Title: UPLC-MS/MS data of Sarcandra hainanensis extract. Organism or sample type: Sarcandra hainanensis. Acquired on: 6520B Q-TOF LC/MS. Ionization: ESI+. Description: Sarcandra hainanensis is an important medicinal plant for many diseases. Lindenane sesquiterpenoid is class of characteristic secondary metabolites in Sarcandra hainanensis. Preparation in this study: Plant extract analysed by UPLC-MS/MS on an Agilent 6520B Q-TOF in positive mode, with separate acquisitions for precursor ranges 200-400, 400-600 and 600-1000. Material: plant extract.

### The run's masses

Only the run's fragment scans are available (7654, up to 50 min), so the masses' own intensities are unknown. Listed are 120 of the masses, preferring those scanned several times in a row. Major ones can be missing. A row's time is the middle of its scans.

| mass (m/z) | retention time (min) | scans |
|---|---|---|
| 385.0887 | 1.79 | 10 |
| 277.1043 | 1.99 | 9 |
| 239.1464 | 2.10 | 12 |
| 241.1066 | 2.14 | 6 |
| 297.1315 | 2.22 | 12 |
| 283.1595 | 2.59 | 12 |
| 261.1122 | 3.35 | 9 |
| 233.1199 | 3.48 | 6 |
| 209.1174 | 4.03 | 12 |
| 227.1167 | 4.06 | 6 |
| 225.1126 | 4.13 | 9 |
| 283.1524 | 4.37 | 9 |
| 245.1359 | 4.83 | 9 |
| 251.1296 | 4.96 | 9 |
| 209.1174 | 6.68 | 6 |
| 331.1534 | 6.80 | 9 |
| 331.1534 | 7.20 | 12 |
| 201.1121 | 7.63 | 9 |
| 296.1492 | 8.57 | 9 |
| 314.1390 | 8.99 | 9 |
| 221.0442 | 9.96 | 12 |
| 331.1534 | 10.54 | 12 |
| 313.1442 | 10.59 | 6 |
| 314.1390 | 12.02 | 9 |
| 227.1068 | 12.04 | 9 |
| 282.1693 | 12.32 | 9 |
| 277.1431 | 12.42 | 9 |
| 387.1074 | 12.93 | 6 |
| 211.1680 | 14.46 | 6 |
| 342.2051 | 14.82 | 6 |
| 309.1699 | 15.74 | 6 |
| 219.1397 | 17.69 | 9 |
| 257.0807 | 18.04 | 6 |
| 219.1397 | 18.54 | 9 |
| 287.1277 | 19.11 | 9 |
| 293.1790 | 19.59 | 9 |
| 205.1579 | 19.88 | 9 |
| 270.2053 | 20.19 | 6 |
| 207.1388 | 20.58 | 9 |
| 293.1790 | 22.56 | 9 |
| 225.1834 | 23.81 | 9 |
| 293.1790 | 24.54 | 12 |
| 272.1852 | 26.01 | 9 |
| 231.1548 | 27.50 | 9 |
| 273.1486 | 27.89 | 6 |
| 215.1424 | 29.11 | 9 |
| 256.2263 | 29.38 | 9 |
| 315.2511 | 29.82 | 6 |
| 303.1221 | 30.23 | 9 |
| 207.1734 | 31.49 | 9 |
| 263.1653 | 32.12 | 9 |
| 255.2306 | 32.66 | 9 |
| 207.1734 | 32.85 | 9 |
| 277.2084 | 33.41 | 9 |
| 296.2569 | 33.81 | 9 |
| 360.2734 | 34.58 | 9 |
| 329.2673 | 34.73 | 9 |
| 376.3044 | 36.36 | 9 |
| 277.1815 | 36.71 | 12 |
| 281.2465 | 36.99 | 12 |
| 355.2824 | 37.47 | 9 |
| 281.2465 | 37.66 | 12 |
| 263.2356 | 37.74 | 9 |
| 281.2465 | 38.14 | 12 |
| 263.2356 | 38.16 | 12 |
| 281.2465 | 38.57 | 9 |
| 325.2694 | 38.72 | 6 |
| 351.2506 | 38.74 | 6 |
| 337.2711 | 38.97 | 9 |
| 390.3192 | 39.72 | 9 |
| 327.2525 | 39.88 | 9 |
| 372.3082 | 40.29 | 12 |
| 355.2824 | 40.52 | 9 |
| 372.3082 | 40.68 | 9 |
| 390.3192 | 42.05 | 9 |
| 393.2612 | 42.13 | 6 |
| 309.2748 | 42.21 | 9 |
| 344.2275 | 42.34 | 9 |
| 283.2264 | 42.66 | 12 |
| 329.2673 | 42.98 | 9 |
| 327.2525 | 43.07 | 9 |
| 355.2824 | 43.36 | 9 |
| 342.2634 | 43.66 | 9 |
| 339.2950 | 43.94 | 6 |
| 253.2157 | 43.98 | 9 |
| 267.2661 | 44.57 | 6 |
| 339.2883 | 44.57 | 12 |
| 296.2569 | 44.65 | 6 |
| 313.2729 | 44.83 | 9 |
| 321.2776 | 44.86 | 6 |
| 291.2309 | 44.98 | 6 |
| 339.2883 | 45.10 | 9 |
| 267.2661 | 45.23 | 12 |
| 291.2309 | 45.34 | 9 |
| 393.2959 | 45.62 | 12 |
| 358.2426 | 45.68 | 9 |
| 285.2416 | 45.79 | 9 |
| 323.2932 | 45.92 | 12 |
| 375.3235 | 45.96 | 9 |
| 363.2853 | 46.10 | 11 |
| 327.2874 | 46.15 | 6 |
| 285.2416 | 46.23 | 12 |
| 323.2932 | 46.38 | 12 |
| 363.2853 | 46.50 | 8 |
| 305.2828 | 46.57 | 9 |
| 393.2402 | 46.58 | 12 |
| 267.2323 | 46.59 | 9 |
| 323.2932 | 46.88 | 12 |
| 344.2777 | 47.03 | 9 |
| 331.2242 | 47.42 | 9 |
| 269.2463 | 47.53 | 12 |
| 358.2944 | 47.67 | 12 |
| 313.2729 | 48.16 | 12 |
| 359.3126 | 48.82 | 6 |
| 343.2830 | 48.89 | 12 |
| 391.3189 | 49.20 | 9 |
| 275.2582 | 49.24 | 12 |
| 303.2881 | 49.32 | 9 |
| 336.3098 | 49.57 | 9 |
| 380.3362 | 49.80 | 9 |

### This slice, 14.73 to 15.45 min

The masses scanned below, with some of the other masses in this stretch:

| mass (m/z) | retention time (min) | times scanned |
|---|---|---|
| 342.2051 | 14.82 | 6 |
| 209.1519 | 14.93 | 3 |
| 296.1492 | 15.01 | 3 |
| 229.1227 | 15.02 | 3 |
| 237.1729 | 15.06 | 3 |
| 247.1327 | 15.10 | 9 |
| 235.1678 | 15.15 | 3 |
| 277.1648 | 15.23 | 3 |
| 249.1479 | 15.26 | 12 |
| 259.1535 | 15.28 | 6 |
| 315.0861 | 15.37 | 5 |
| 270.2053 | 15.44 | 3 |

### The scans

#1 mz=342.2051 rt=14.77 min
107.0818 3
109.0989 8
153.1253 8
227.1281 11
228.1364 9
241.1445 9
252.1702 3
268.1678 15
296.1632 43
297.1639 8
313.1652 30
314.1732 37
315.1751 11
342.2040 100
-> Best ion formula, uncertain: C21H28NO3+. Estimated probability 0.86.

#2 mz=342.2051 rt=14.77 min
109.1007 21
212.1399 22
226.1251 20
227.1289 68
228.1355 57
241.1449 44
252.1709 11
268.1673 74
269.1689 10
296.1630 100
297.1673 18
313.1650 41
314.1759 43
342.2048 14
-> Best ion formula, uncertain: C21H28NO3+. This scan alone may not settle the call. Estimated probability 0.84.

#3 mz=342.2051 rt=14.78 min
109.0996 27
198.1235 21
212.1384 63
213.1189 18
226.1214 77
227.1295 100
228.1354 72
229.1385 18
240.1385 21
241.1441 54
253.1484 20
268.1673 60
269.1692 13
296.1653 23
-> Best ion formula, uncertain: C21H28NO3+. This scan alone may not settle the call. Estimated probability 0.84.

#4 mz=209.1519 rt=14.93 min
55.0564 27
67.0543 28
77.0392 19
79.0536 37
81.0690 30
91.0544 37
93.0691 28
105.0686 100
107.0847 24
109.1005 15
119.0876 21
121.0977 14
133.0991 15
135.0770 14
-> The ion is C13H21O2+. Estimated probability 0.99.

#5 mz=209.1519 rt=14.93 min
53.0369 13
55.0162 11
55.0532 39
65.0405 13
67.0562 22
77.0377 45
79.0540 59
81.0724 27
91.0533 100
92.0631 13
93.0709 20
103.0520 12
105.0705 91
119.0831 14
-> The ion is C13H21O2+. Estimated probability 1.00.

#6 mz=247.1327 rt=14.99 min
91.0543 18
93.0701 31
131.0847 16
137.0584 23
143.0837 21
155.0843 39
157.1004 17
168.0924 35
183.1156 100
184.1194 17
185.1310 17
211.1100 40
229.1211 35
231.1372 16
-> Peaks explained: 229.1211 C15H17O2+, 211.1100 C15H15O+, 183.1156 C14H15+, 155.0843 C12H11+. The ion is C15H19O3+. Estimated probability 1.00.

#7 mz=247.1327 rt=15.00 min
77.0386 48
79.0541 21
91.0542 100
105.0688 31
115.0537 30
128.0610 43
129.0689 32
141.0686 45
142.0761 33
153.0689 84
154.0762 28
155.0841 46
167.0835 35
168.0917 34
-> The ion is C15H19O3+. Estimated probability 1.00.

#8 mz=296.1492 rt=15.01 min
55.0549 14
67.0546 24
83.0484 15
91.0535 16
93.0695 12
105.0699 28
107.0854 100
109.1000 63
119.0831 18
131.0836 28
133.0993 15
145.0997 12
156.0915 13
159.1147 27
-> Assigned product ions: 159.1147 C12H15+, 109.1000 C8H13+, 107.0854 C8H11+, 105.0699 C8H9+, 91.0535 C7H7+, 67.0546 C5H7+. Ion C15H22NO5+; neutral C15H18O5, RDBE 7; structure open.

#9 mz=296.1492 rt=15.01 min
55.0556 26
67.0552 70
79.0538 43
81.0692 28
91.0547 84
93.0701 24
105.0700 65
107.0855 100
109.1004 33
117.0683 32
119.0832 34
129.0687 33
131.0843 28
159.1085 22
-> Assigned ions: 107.0855 C8H11+, 105.0700 C8H9+, 91.0547 C7H7+, 67.0552 C5H7+. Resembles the [M+NH4]+ spectrum of 3-methylidene-4-[(E)-3-methyl-4-(4-methyl-5-oxooxolan-2-yl)but-2-enyl]oxolan-2-one (C=C1C(=O)OCC1CC=C(C)CC1CC(C)C(=O)O1, m/z 282.1700); the precursor differs by +O -H2. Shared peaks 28, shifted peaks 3. That gives C15H18O5 ([M+NH4]+). The link is tentative.

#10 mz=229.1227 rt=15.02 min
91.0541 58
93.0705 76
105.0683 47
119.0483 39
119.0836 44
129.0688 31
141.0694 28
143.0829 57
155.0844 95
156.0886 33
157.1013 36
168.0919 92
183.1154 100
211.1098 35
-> Best ion formula, uncertain: C15H17O2+. This ion alone may not settle the call. Estimated probability 0.67.

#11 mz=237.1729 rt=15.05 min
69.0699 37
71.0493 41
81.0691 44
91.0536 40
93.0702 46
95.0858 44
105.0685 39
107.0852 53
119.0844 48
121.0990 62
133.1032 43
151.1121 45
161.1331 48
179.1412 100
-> Not annotated.

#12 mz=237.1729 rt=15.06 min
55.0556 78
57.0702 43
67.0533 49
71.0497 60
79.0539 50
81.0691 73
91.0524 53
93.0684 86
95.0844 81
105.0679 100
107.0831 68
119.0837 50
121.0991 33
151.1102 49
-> Fragments with one fitting formula: 57.0702 C4H9+.

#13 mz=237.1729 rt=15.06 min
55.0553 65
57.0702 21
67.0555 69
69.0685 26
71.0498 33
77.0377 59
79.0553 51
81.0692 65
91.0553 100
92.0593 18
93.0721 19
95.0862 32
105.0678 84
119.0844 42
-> Fragments with one fitting formula: 57.0702 C4H9+.

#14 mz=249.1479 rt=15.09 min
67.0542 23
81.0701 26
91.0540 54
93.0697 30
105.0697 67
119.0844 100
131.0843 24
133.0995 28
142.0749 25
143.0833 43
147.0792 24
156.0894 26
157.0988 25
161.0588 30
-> C15H21O3+; most likely C15H20O3 as [M+H]+. No structure assigned. Estimated probability 0.91. Likely class: Prenol lipids.

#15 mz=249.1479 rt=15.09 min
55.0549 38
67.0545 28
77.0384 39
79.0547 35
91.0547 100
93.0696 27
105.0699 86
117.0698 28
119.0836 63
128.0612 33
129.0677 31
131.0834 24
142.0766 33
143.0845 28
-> C15H21O3+; most likely C15H20O3 as [M+H]+. No structure assigned. Estimated probability 0.95. Likely class: Prenol lipids.

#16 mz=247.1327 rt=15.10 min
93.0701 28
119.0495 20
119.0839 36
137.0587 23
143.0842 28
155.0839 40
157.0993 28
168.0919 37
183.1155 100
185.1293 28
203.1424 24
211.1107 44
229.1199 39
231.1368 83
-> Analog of parthenolide (C=C1C(=O)OC2C1CCC(C)=CCCC1(C)OC21); mass difference -2.0157, -H2. (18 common, 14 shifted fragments) Likely C15H18O3, observed as [M+H]+. Treat the relationship as a lead only.

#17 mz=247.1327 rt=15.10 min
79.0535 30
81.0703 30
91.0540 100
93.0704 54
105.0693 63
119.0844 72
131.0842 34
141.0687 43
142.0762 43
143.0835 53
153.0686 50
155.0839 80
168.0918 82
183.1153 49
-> The ion is C15H19O3+. Estimated probability 1.00. Likely class: Prenol lipids.

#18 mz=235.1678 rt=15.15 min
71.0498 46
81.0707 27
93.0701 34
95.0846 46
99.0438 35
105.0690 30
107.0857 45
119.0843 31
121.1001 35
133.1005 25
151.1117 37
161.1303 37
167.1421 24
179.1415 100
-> The ion is C15H23O2+. Estimated probability 0.99.

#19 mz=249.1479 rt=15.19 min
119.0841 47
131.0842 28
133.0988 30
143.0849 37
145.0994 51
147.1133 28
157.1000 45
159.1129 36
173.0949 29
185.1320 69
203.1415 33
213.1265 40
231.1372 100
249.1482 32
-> The ion is C15H21O3+. Estimated probability 0.92.
Chance of each structure for C15H20O3 [M+H]+: Damsin, C=C1C(=O)OC2C1CCC(C)C1CCC(=O)C12C, p=0.09 | parthenolide, C=C1C(=O)OC2C1CCC(C)=CCCC1(C)OC21, p=0.08 | not listed, p=0.83

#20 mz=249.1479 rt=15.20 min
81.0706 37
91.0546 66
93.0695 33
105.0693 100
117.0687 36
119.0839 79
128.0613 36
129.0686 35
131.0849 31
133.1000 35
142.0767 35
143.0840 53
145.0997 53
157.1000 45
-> C15H21O3+; most likely C15H20O3 as [M+H]+. No structure assigned. Estimated probability 0.93.

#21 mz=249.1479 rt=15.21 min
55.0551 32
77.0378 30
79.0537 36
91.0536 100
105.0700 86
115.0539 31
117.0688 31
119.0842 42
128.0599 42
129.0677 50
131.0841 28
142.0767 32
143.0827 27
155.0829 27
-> Assigned ions: 119.0842 C9H11+, 105.0700 C8H9+, 91.0536 C7H7+, 79.0537 C6H7+. C15H21O3+; most likely C15H20O3 as [M+H]+. No structure assigned. Estimated probability 0.96. Likely class: Prenol lipids.

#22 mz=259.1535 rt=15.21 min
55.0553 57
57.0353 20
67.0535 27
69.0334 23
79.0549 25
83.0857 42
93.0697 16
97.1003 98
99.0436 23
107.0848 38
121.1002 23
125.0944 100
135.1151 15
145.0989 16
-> Fragments: 125.0944 C8H13O+, 97.1003 C7H13+, 83.0857 C6H11+, 55.0553 C4H7+. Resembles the [M+H]+ spectrum of 2-[(2R,5S)-5-[(2S)-2-hydroxybutyl]oxolan-2-yl]propanoic acid (CCC(O)CC1CCC(C(C)C(=O)O)O1, m/z 217.1434); the precursor differs by +C2H2O. 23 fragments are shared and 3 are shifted. Ion C13H23O5+, neutral C13H22O5. Treat the relationship as a lead only.

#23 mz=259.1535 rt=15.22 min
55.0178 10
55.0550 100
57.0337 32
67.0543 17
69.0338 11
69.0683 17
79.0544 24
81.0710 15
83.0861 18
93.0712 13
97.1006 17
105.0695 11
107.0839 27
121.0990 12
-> Best ion formula, uncertain: C13H23O5+. This scan alone may not settle the call. Estimated probability 0.73.

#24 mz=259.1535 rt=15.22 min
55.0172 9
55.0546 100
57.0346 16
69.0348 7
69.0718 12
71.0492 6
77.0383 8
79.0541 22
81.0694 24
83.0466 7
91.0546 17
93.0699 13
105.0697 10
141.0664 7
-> Best ion formula, uncertain: C13H23O5+. This scan alone may not settle the call. Estimated probability 0.75.

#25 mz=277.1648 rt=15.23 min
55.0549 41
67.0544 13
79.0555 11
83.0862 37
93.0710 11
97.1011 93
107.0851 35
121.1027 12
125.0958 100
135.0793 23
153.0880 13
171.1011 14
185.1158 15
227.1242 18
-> Ranked ion formulas (unconfirmed): C13H25O6+, score 0.66; C14H21N4O2+, score 0.31. Top candidate: [M+H]+ of C13H24O6. Neutral losses: C6H12O6 to 97.1011. Fragments with one fitting formula: 107.0851 C8H11+, 97.1011 C7H13+, 83.0862 C6H11+, 67.0544 C5H7+, 55.0549 C4H7+.

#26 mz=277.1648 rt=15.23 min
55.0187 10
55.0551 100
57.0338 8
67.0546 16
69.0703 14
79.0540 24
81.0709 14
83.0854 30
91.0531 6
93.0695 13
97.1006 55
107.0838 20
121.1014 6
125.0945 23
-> Ranked ion formulas (unconfirmed): C14H21N4O2+, score 0.35; C13H25O6+, score 0.28. Neutral losses: C6H12O6 to 97.1006. Fragments with one fitting formula: 97.1006 C7H13+, 83.0854 C6H11+, 79.0540 C6H7+, 67.0546 C5H7+, 55.0551 C4H7+.

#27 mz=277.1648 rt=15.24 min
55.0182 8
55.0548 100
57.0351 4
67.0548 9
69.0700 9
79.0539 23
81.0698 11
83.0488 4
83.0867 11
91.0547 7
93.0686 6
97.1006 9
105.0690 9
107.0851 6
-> Ranked ion formulas (unconfirmed): C13H25O6+, score 0.26; C14H21N4O2+, score 0.26. Fragments with one fitting formula: 83.0867 C6H11+, 81.0698 C6H9+, 79.0539 C6H7+, 69.0700 C5H9+, 55.0548 C4H7+.

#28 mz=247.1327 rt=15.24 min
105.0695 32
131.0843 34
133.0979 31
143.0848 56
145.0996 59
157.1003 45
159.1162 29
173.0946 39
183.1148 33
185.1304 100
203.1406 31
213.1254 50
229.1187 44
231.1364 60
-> Assigned ions: 185.1304 C14H17+, 183.1148 C14H15+, 173.0946 C12H13O+, 157.1003 C12H13+, 143.0848 C11H11+, 105.0695 C8H9+. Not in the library, but it fragments like Damsin (C=C1C(=O)OC2C1CCC(C)C1CCC(=O)C12C) offset by -2.0157 = -H2. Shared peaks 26, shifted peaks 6. So [M+H]+ of C15H18O3. Most simply two fewer hydrogens (one more ring or double bond), position undetermined. The scaffold is a hypothesis.

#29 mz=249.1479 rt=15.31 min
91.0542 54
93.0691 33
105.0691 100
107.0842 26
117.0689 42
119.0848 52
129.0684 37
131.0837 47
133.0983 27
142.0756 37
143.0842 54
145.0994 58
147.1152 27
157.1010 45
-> C15H21O3+; most likely C15H20O3 as [M+H]+. No structure assigned. Estimated probability 0.92.

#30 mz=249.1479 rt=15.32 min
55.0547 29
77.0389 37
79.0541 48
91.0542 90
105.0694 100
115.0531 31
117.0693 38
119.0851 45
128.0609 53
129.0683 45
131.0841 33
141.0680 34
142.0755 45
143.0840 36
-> C15H21O3+; most likely C15H20O3 as [M+H]+. No structure assigned. Estimated probability 0.96. Likely class: Prenol lipids.

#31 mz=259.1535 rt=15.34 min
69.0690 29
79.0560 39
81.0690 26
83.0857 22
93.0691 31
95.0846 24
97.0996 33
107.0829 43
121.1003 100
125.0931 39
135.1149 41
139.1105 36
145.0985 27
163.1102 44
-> Fragments: 163.1102 C11H15O+, 139.1105 C9H15O+, 135.1149 C10H15+, 97.0996 C7H13+, 93.0691 C7H9+, 69.0690 C5H9+. Best ion formula, uncertain: C13H23O5+. Estimated probability 0.80.

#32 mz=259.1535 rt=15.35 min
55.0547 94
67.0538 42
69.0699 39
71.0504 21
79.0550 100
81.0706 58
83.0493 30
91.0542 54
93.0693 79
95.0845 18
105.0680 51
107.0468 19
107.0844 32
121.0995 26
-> Best ion formula, uncertain: C13H23O5+. This scan alone may not settle the call. Estimated probability 0.78.

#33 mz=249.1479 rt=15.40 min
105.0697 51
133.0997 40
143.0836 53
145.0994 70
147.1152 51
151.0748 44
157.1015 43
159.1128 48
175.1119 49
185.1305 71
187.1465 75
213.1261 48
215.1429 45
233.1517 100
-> Assigned product ions: 187.1465 C14H19+, 185.1305 C14H17+, 175.1119 C12H15O+, 147.1152 C11H15+, 143.0836 C11H11+, 105.0697 C8H9+. C15H21O3+; most likely C15H20O3 as [M+H]+. No structure assigned. Estimated probability 0.73.

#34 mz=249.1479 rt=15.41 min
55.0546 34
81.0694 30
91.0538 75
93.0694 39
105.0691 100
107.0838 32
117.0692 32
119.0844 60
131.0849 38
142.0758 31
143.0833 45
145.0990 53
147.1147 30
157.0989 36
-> C15H21O3+; most likely C15H20O3 as [M+H]+. No structure assigned. Estimated probability 0.92.

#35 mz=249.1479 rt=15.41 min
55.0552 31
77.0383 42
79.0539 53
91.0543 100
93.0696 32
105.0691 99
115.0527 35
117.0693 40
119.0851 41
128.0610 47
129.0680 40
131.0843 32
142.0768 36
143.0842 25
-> C15H21O3+; most likely C15H20O3 as [M+H]+. No structure assigned. Estimated probability 0.96.

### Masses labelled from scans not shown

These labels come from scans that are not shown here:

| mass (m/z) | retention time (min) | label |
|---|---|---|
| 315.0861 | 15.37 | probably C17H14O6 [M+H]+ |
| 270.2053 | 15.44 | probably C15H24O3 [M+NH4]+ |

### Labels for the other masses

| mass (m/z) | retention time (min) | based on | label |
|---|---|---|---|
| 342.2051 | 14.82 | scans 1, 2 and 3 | tentatively C21H28NO3+ |
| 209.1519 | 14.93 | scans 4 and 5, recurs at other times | C13H21O2+ (perhaps background, or a peak's tail) |
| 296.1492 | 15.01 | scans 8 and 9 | probably C15H18O5 [M+NH4]+ |
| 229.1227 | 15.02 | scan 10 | tentatively C15H17O2+ |
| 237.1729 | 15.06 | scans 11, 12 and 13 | not assigned |
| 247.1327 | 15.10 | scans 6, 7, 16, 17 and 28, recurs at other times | probably C15H18O3 [M+H]+ (perhaps background, or a peak's tail) |
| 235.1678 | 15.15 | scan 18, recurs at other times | C15H23O2+ (perhaps background, or a peak's tail) |
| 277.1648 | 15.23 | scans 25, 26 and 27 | not assigned |
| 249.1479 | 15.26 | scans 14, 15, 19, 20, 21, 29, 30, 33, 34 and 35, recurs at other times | probably C15H20O3 [M+H]+ (perhaps background, or a peak's tail) |
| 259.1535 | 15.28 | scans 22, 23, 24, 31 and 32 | probably C13H22O5 [M+H]+ |